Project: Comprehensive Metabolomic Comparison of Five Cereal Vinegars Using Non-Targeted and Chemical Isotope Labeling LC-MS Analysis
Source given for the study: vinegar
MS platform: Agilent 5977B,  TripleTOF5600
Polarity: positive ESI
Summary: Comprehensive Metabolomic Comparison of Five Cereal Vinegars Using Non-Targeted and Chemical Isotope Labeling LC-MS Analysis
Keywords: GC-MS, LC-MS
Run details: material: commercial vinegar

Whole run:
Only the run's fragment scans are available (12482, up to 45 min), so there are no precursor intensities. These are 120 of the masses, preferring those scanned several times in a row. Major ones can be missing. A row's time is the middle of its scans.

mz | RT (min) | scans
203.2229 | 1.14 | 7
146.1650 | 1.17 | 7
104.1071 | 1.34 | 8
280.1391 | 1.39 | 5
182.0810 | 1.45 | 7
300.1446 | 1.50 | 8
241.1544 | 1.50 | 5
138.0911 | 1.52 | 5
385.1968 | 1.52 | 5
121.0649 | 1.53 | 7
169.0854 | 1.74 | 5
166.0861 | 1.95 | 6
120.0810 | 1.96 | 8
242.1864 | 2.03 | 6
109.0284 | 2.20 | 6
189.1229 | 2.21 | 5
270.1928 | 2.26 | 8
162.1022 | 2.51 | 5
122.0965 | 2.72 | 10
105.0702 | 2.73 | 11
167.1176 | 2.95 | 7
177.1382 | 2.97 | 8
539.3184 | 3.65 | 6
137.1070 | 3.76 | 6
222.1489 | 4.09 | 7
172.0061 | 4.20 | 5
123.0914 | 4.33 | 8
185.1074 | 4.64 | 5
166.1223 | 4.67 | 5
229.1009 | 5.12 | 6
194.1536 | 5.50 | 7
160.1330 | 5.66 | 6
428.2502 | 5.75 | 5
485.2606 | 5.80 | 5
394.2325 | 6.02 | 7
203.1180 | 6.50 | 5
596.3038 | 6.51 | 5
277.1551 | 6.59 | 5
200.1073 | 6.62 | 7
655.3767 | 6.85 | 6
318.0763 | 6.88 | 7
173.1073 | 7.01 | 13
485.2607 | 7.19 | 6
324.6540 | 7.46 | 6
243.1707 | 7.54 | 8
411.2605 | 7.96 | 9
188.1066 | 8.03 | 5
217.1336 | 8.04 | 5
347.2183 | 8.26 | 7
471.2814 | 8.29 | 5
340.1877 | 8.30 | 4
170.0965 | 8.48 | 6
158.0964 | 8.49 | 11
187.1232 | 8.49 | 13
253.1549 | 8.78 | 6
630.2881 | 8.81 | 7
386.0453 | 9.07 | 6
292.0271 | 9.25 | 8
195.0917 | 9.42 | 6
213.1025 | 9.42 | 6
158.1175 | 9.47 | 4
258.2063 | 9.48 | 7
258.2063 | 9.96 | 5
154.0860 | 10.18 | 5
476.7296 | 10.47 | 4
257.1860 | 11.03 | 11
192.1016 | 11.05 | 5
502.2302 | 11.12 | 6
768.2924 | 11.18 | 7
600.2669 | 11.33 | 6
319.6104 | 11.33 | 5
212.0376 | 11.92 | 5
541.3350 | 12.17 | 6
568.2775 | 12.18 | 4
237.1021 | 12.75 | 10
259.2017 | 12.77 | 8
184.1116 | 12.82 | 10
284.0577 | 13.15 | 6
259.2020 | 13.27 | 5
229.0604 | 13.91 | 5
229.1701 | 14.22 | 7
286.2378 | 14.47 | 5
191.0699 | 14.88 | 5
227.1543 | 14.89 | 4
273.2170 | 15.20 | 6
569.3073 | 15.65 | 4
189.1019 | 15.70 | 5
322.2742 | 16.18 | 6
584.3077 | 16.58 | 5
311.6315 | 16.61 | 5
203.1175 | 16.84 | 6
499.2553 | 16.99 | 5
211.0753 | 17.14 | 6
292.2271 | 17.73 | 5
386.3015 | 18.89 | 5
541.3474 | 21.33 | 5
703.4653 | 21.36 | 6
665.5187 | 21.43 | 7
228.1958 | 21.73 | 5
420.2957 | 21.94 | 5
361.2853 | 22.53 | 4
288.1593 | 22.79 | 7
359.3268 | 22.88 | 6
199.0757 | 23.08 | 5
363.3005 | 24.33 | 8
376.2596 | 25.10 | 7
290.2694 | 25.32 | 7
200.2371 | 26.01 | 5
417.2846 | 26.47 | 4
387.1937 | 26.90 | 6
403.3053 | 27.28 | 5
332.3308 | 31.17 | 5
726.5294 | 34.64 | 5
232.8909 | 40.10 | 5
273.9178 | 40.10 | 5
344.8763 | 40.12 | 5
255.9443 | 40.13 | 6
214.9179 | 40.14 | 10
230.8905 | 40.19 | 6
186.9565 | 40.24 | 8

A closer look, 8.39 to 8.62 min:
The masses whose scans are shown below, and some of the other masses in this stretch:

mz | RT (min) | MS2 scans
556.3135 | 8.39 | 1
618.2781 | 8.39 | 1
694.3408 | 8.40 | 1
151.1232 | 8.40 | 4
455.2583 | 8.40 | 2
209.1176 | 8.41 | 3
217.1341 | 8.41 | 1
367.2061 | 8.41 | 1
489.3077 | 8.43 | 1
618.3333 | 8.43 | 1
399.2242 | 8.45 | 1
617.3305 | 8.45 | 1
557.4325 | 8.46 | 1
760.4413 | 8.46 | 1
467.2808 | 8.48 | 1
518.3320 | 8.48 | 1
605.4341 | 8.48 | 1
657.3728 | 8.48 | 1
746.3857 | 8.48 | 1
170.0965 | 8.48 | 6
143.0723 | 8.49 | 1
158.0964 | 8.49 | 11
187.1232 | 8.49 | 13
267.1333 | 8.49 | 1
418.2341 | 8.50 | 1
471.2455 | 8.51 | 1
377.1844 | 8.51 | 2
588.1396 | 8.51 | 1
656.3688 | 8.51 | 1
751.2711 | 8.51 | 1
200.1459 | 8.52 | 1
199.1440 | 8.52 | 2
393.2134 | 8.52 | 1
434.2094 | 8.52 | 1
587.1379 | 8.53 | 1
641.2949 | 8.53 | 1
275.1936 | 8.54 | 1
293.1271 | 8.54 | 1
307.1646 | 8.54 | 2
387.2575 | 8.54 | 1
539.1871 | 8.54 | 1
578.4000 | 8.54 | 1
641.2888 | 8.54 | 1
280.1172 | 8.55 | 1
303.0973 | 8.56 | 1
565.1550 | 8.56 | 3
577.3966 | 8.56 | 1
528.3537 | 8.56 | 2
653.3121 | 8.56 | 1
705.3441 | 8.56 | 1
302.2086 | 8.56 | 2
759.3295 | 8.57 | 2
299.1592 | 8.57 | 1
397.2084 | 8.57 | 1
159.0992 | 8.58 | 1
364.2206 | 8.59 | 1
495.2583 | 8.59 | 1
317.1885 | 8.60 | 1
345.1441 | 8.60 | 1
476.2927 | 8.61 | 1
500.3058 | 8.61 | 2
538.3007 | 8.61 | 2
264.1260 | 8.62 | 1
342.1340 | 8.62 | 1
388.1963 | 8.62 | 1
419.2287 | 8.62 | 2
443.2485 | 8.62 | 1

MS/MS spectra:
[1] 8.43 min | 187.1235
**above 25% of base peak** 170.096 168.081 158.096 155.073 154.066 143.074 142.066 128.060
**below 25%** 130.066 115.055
Tentatively Tetrahydroharman, CC1NCCc2c1[nH]c1ccccc21 (C12H14N2, [M+H]+). Confidence 0.61.
Peak formulas, by exact mass: 115.055 C9H7+ (C3H8N2 lost); 130.066 C9H8N+ (C3H7N lost); 142.066 C10H8N+ (C2H7N lost); 143.074 C10H9N+•; 155.073 C11H9N+•; 158.096 C11H12N+ (CH3N lost); 170.096 C12H12N+ (NH3 lost)
Ranked candidates for C12H14N2 [M+H]+: Tetrahydroharman, CC1NCCc2c1[nH]c1ccccc21 (0.61); 1-methyl-2,3,4,5-tetrahydro-1H-pyrido[4,3-b]indole, CC1NCCc2[nH]c3ccccc3c21 (0.06); none of these (0.33)

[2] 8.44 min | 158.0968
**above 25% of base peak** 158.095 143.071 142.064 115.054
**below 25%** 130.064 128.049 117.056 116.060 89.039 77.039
Ion formula C11H12N+; adduct and structure open. Possibly formed in the source.

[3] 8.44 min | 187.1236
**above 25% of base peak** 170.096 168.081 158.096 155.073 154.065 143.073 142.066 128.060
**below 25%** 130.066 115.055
Tentatively Tetrahydroharman, CC1NCCc2c1[nH]c1ccccc21 (C12H14N2, [M+H]+). Confidence 0.60.
Peak formulas, by exact mass: 115.055 C9H7+ (C3H8N2 lost); 130.066 C9H8N+ (C3H7N lost); 142.066 C10H8N+ (C2H7N lost); 143.073 C10H9N+•; 155.073 C11H9N+•; 158.096 C11H12N+ (CH3N lost); 170.096 C12H12N+ (NH3 lost)
Ranked candidates for C12H14N2 [M+H]+: Tetrahydroharman, CC1NCCc2c1[nH]c1ccccc21 (0.60); 1-methyl-2,3,4,5-tetrahydro-1H-pyrido[4,3-b]indole, CC1NCCc2[nH]c3ccccc3c21 (0.06); none of these (0.34)

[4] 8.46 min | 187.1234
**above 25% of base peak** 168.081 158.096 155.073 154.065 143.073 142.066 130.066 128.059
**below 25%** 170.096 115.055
C12H15N2+; most likely C12H14N2 as [M+H]+. No structure assigned. Confidence 1.00.
Peak formulas, by exact mass: 115.055 C9H7+ (C3H8N2 lost); 130.066 C9H8N+ (C3H7N lost); 142.066 C10H8N+ (C2H7N lost); 143.073 C10H9N+•; 155.073 C11H9N+•; 158.096 C11H12N+ (CH3N lost); 170.096 C12H12N+ (NH3 lost)

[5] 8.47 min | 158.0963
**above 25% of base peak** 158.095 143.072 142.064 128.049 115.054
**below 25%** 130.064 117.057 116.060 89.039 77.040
C11H12N+; most likely C11H11N as [M+H]+. No structure assigned. Confidence 0.75.
Peak formulas, by exact mass: 77.040 C6H5+ (C5H7N lost); 89.039 C7H5+ (C4H7N lost); 115.054 C9H7+ (C2H5N lost); 117.057 C8H7N+•; 128.049 C9H6N+ (C2H6 lost); 142.064 C10H8N+ (CH4 lost); 158.095 C11H12N+ (precursor)

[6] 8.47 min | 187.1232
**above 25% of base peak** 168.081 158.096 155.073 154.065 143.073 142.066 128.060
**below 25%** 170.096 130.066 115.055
Ion formula C12H15N2+; adduct and structure open. Confidence 1.00.
Peak formulas, by exact mass: 115.055 C9H7+ (C3H8N2 lost); 130.066 C9H8N+ (C3H7N lost); 142.066 C10H8N+ (C2H7N lost); 143.073 C10H9N+•; 155.073 C11H9N+•; 158.096 C11H12N+ (CH3N lost); 170.096 C12H12N+ (NH3 lost)

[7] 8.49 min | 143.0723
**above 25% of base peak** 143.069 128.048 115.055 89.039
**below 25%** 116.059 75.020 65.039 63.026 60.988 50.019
By mass alone: 115.055 C9H7+, 89.039 C7H5+, 65.039 C5H5+.

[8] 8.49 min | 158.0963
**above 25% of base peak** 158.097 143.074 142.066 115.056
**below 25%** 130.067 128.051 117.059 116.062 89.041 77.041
C11H12N+; most likely C11H11N as [M+H]+. No structure assigned. Confidence 0.75.
Peak formulas, by exact mass: 128.051 C9H6N+ (C2H6 lost); 130.067 C9H8N+ (C2H4 lost); 142.066 C10H8N+ (CH4 lost); 143.074 C10H9N+•; 158.097 C11H12N+ (precursor)

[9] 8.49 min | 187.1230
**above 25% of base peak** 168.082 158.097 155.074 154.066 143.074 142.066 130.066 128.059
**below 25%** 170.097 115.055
C12H15N2+; most likely C12H14N2 as [M+H]+. No structure assigned. Confidence 1.00.
Peak formulas, by exact mass: 115.055 C9H7+ (C3H8N2 lost); 130.066 C9H8N+ (C3H7N lost); 142.066 C10H8N+ (C2H7N lost); 143.074 C10H9N+•; 155.074 C11H9N+•; 158.097 C11H12N+ (CH3N lost); 170.097 C12H12N+ (NH3 lost)

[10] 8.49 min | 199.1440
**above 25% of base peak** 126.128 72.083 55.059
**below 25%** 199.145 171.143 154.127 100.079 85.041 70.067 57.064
Ion formula C10H19N2O2+; adduct and structure open. A better scan would help confirm this. Some main peaks are unassigned, so the spectrum may be mixed.

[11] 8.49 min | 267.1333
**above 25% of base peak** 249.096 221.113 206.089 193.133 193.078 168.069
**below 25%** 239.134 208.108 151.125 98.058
Mass differences fit C2H2O3 to 193.133.

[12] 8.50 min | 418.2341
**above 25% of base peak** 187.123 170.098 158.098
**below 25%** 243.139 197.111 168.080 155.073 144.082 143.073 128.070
C23H28N7O+; most likely C23H27N7O as [M+H]+. No structure assigned. Confidence 0.78.
Peak formulas, by exact mass: 170.098 C12H12N+; 187.123 C12H15N2+
Ranked candidates for C23H27N7O [M+H]+: CN=CC(=CN)c1cccc(C(C)NC(=O)c2ncnc3nc(C4CCCC4)[nH]c23)c1 (0.13); CN=CC(=CN)c1cc(C)cc(CNC(=O)c2ncnc3nc(C4CCCC4)[nH]c23)c1 (0.08); none of these (0.79)

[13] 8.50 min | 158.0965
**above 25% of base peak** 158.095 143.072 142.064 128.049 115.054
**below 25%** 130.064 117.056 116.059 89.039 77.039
C11H12N+; most likely C11H11N as [M+H]+. No structure assigned. Confidence 0.75.
Peak formulas, by exact mass: 77.039 C6H5+ (C5H7N lost); 89.039 C7H5+ (C4H7N lost); 115.054 C9H7+ (C2H5N lost); 128.049 C9H6N+ (C2H6 lost); 130.064 C9H8N+ (C2H4 lost); 142.064 C10H8N+ (CH4 lost); 158.095 C11H12N+ (precursor)

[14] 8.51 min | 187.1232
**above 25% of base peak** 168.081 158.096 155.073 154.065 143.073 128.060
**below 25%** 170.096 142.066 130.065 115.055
Tentatively Tetrahydroharman, CC1NCCc2c1[nH]c1ccccc21 (C12H14N2, [M+H]+). Confidence 0.60.
Peak formulas, by exact mass: 115.055 C9H7+ (C3H8N2 lost); 130.065 C9H8N+ (C3H7N lost); 142.066 C10H8N+ (C2H7N lost); 143.073 C10H9N+•; 155.073 C11H9N+•; 158.096 C11H12N+ (CH3N lost); 170.096 C12H12N+ (NH3 lost)
Ranked candidates for C12H14N2 [M+H]+: Tetrahydroharman, CC1NCCc2c1[nH]c1ccccc21 (0.60); 1-methyl-2,3,4,5-tetrahydro-1H-pyrido[4,3-b]indole, CC1NCCc2[nH]c3ccccc3c21 (0.06); none of these (0.34)

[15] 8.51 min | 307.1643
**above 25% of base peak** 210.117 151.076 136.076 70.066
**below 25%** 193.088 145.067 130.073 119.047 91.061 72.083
Best ion formula, uncertain: C16H23N2O4+. Confidence 0.68.
Peak formulas, by exact mass: 70.066 C4H8N+; 136.076 C8H10NO+ (C8H13NO3 lost); 151.076 C9H11O2+ (C7H12N2O2 lost); 193.088 C11H13O3+ (C5H10N2O lost); 210.117 C14H14N2+•

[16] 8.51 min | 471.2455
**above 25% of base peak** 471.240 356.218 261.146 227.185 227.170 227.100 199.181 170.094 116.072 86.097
Ion formula C21H35N4O8+; adduct and structure open. Confidence 0.95. Likely class: Polypeptides. A better scan would help confirm this.
Peak formulas, by exact mass: 86.097 C5H12N+; 116.072 C5H10NO2+; 199.181 C11H23N2O+; 227.100 C5H15N4O6+; 261.146 C11H21N2O5+; 356.218 C17H30N3O5+ (C4H5NO3 lost)

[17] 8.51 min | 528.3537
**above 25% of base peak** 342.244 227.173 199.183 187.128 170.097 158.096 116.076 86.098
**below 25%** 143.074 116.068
By mass alone: 170.097 C12H12N+, 86.098 C5H12N+.

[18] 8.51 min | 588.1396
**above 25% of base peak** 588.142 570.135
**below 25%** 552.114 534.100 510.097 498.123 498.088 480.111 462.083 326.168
Tentatively Schaftoside, O=c1cc(-c2ccc(O)cc2)oc2c(C3OCC(O)C(O)C3O)c(O)c(C3OC(CO)C(O)C(O)C3O)c(O)c12 (C26H28O14, [M+Na]+). Confidence 0.57. Likely class: Flavonoids. What was isolated is the M+1 isotope of that ion.

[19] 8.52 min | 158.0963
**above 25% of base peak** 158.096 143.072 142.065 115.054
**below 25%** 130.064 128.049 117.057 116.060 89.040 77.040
C11H12N+; most likely C11H11N as [M+H]+. No structure assigned. Confidence 0.75.
Peak formulas, by exact mass: 89.040 C7H5+ (C4H7N lost); 115.054 C9H7+ (C2H5N lost); 117.057 C8H7N+•; 128.049 C9H6N+ (C2H6 lost); 130.064 C9H8N+ (C2H4 lost); 142.065 C10H8N+ (CH4 lost); 143.072 C10H9N+•; 158.096 C11H12N+ (precursor)

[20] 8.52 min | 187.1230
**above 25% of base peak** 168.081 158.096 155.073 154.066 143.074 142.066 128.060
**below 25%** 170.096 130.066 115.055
Tentatively Tetrahydroharman, CC1NCCc2c1[nH]c1ccccc21 (C12H14N2, [M+H]+). Confidence 0.60.
Peak formulas, by exact mass: 115.055 C9H7+ (C3H8N2 lost); 130.066 C9H8N+ (C3H7N lost); 142.066 C10H8N+ (C2H7N lost); 143.074 C10H9N+•; 155.073 C11H9N+•; 158.096 C11H12N+ (CH3N lost); 170.096 C12H12N+ (NH3 lost)
Ranked candidates for C12H14N2 [M+H]+: Tetrahydroharman, CC1NCCc2c1[nH]c1ccccc21 (0.60); 1-methyl-2,3,4,5-tetrahydro-1H-pyrido[4,3-b]indole, CC1NCCc2[nH]c3ccccc3c21 (0.06); none of these (0.34)

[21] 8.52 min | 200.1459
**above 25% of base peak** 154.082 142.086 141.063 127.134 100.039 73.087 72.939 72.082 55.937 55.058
Best ion formula, uncertain: C10H19N2O2+. What was isolated is the M+1 isotope of that ion.

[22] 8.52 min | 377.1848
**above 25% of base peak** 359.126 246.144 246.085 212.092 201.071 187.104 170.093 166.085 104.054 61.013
Not annotated.

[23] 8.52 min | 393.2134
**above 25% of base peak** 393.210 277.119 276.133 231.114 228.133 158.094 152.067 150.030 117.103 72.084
By mass alone: 117.103 C5H13N2O+.

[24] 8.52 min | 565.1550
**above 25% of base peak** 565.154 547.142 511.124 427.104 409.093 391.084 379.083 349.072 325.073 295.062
Level 2: Isoschaftoside | C26H28O14 | [M+H]+ | Oc1ccc(-c2cc(=O)c3c(O)c(C4OCC(O)C(O)C4O)c(O)c(C4OC(CO)C(O)C(O)C4O)c3o2)cc1. Class: Phenylpropanoids and polyketides / Flavonoids.
Peak formulas, by exact mass: 295.062 C17H11O5+; 325.073 C18H13O6+; 427.104 C22H19O9+ (C4H10O5 lost); 511.124 C26H23O11+ (3 H2O lost); 547.142 C26H27O13+ (H2O lost); 565.154 C26H29O14+ (precursor)

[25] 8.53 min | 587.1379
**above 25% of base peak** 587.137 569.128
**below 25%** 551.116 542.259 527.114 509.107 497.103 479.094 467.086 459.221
Elutes with scan 24, and together they fit one molecule, C26H28O14, as [M+H]+ there and [M+Na]+ here. From this scan alone: [M+Na]+ of C26H28O14: Schaftoside, O=c1cc(-c2ccc(O)cc2)oc2c(C3OCC(O)C(O)C3O)c(O)c(C3OC(CO)C(O)C(O)C3O)c(O)c12, or an isomer much like it. Confidence 0.92. Likely class: Flavonoids.
Peak formulas, by exact mass: 467.086 C20H19O13+ (C6H9NaO lost); 479.094 C23H20NaO10+ (C3H8O4 lost); 527.114 C24H24NaO12+ (C2H4O2 lost); 569.128 C26H26NaO13+ (H2O lost); 587.137 C26H28NaO14+ (precursor)
Ranked candidates for C26H28O14 [M+Na]+: Schaftoside, O=c1cc(-c2ccc(O)cc2)oc2c(C3OCC(O)C(O)C3O)c(O)c(C3OC(CO)C(O)C(O)C3O)c(O)c12 (0.30); Isoschaftoside, O=c1cc(-c2ccc(O)cc2)oc2c(C3OC(CO)C(O)C(O)C3O)c(O)c(C3OCC(O)C(O)C3O)c(O)c12 (0.11); COc1ccc(-c2cc(=O)c3c(O)c(C4OCC(O)C(O)C4O)c(O)c(C4OCC(O)C(O)C4O)c3o2)cc1O (0.03); none of these (0.56)

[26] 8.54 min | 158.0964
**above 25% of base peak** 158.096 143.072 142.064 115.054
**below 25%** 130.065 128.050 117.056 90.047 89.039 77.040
C11H12N+; most likely C11H11N as [M+H]+. No structure assigned. Confidence 0.75.
Peak formulas, by exact mass: 89.039 C7H5+ (C4H7N lost); 90.047 C7H6+•; 115.054 C9H7+ (C2H5N lost); 117.056 C8H7N+•; 128.050 C9H6N+ (C2H6 lost); 130.065 C9H8N+ (C2H4 lost); 142.064 C10H8N+ (CH4 lost); 158.096 C11H12N+ (precursor)

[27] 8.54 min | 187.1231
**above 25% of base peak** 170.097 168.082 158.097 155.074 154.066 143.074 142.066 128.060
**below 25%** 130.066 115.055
Tentatively Tetrahydroharman, CC1NCCc2c1[nH]c1ccccc21 (C12H14N2, [M+H]+). Confidence 0.60.
Peak formulas, by exact mass: 115.055 C9H7+ (C3H8N2 lost); 130.066 C9H8N+ (C3H7N lost); 142.066 C10H8N+ (C2H7N lost); 143.074 C10H9N+•; 155.074 C11H9N+•; 158.097 C11H12N+ (CH3N lost); 170.097 C12H12N+ (NH3 lost)
Ranked candidates for C12H14N2 [M+H]+: Tetrahydroharman, CC1NCCc2c1[nH]c1ccccc21 (0.60); 1-methyl-2,3,4,5-tetrahydro-1H-pyrido[4,3-b]indole, CC1NCCc2[nH]c3ccccc3c21 (0.06); none of these (0.34)

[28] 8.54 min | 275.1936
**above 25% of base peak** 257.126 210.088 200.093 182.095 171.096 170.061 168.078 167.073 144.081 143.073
No confident match or formula.

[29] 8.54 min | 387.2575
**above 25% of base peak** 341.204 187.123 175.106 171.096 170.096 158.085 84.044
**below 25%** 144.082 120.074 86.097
By mass alone: 144.082 C10H10N+, 86.097 C5H12N+, 84.044 C4H6NO+.

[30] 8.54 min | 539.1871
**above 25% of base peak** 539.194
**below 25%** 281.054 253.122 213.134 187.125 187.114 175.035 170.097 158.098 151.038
By mass alone: 170.097 C12H12N+, 158.098 C11H12N+.

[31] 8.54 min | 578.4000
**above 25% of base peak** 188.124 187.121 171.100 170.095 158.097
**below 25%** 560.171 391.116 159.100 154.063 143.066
By mass alone: 158.097 C11H12N+.

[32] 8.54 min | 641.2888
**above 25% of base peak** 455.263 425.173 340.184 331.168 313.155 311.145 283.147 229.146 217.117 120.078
Not annotated.

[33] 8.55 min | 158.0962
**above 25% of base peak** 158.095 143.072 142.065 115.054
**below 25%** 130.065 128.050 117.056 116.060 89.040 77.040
Ion formula C11H12N+; adduct and structure open. Confidence 1.00.
Peak formulas, by exact mass: 89.040 C7H5+ (C4H7N lost); 115.054 C9H7+ (C2H5N lost); 128.050 C9H6N+ (C2H6 lost); 130.065 C9H8N+ (C2H4 lost); 142.065 C10H8N+ (CH4 lost); 158.095 C11H12N+ (precursor)

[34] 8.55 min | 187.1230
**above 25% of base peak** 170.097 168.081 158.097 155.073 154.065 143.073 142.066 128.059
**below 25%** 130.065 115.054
C12H15N2+; most likely C12H14N2 as [M+H]+. No structure assigned. Confidence 1.00.
Peak formulas, by exact mass: 115.054 C9H7+ (C3H8N2 lost); 130.065 C9H8N+ (C3H7N lost); 142.066 C10H8N+ (C2H7N lost); 143.073 C10H9N+•; 155.073 C11H9N+•; 158.097 C11H12N+ (CH3N lost); 170.097 C12H12N+ (NH3 lost)

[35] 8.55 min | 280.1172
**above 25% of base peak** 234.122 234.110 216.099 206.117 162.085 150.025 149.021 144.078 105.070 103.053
Mass differences fit C2H2O3 to 206.117. By mass alone: 105.070 C8H9+.

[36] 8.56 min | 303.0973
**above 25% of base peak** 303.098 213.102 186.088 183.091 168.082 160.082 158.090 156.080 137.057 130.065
Best ion formula, uncertain: C15H15N2O5+. Another ion of the same compound would help confirm this. Confidence 0.63.
Peak formulas, by exact mass: 130.065 C9H8N+ (C6H7NO5 lost); 137.057 C3H9N2O4+ (C12H6O lost); 168.082 C12H10N+ (C3H5NO5 lost); 183.091 C12H11N2+ (C3H4O5 lost); 213.102 C13H13N2O+ (C2H2O4 lost); 303.098 C15H15N2O5+ (precursor)

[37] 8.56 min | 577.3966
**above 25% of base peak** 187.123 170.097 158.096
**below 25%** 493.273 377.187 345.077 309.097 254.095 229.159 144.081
By mass alone: 170.097 C12H12N+, 144.081 C10H10N+.

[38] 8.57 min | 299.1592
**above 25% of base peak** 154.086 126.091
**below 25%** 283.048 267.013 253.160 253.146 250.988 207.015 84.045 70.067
By mass alone: 84.045 C4H6NO+. Tentative formulas, best first: C14H23N2O5+, score 0.10.

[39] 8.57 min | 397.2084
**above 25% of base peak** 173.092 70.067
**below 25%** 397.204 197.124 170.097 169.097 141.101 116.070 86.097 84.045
C18H29N4O6+; most likely C18H28N4O6 as [M+H]+. No structure assigned. Confidence 0.93. Likely class: Polypeptides.
Peak formulas, by exact mass: 84.045 C4H6NO+; 86.097 C5H12N+; 116.070 C5H10NO2+; 169.097 C8H13N2O2+; 170.097 C12H12N+; 173.092 C7H13N2O3+; 197.124 C5H17N4O4+

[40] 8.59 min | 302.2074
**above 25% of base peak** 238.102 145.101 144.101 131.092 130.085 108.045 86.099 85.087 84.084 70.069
Best ion formula, uncertain: C14H28N3O4+. This spectrum alone may not be enough to confirm it.

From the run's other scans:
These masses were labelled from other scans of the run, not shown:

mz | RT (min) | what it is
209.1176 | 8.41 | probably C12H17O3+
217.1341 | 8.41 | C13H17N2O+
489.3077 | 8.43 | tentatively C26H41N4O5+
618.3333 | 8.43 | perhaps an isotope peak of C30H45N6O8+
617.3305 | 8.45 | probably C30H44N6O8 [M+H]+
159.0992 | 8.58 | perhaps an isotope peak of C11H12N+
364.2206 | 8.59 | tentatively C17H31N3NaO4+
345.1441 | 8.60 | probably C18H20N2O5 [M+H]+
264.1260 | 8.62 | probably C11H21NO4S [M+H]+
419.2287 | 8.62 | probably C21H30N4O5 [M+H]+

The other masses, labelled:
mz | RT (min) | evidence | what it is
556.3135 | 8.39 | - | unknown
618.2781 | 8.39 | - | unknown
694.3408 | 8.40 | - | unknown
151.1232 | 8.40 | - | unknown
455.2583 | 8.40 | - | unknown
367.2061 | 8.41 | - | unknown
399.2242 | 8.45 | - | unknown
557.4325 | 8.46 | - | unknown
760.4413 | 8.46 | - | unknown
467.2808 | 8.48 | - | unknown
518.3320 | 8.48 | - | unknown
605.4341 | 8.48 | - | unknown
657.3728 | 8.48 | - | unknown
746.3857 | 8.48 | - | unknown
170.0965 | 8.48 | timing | probably [M+H-NH3]+ of the molecule that gives 187.1232 (tentatively Tetrahydroharman)
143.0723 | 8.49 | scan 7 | unknown
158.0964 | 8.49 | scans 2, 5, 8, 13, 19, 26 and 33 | probably C11H11N [M+H]+
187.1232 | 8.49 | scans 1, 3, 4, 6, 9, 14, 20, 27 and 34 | tentatively Tetrahydroharman, C12H14N2 [M+H]+
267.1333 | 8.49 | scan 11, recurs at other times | unknown (perhaps background, or a peak's tail)
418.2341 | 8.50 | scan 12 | probably C23H27N7O [M+H]+
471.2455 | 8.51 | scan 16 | probably C21H35N4O8+
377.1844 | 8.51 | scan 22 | unknown
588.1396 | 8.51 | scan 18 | perhaps an isotope peak of C26H28NaO14+
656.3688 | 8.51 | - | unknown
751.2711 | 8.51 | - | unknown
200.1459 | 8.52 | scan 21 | perhaps an isotope peak of C10H19N2O2+
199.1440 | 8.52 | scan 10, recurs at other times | probably C10H19N2O2+ (the spectrum may be mixed) (perhaps background, or a peak's tail)
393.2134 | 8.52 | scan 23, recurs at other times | unknown (perhaps background, or a peak's tail)
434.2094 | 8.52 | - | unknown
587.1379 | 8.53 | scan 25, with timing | Schaftoside or an isomer, C26H28O14 [M+Na]+, though it may just be [M+Na]+ of the molecule that gives 565.1550 (putatively Isoschaftoside)
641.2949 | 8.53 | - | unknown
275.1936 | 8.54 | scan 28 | unknown
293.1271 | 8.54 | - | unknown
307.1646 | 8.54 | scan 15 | tentatively C16H23N2O4+
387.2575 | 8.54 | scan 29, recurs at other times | unknown (perhaps background, or a peak's tail)
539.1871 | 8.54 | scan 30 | unknown
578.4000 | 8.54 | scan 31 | unknown
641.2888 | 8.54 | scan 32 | unknown
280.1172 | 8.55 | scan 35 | unknown
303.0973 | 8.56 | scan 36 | tentatively C15H15N2O5+
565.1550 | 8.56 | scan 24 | putatively Isoschaftoside, C26H28O14 [M+H]+
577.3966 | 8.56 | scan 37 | unknown
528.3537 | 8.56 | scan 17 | unknown
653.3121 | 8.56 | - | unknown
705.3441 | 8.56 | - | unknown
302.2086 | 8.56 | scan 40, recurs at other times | tentatively C14H28N3O4+ (perhaps background, or a peak's tail)
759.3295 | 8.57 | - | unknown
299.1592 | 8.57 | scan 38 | unknown
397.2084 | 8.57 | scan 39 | probably C18H28N4O6 [M+H]+
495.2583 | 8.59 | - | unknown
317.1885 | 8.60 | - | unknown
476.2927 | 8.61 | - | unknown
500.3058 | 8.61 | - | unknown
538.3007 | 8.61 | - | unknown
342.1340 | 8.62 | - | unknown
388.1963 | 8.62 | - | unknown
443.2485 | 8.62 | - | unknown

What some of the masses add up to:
- At 8.49 min, 2 masses probably come from one molecule, tentatively Tetrahydroharman (C12H14N2): 187.1232 [M+H]+ and 170.0965 [M+H-NH3]+.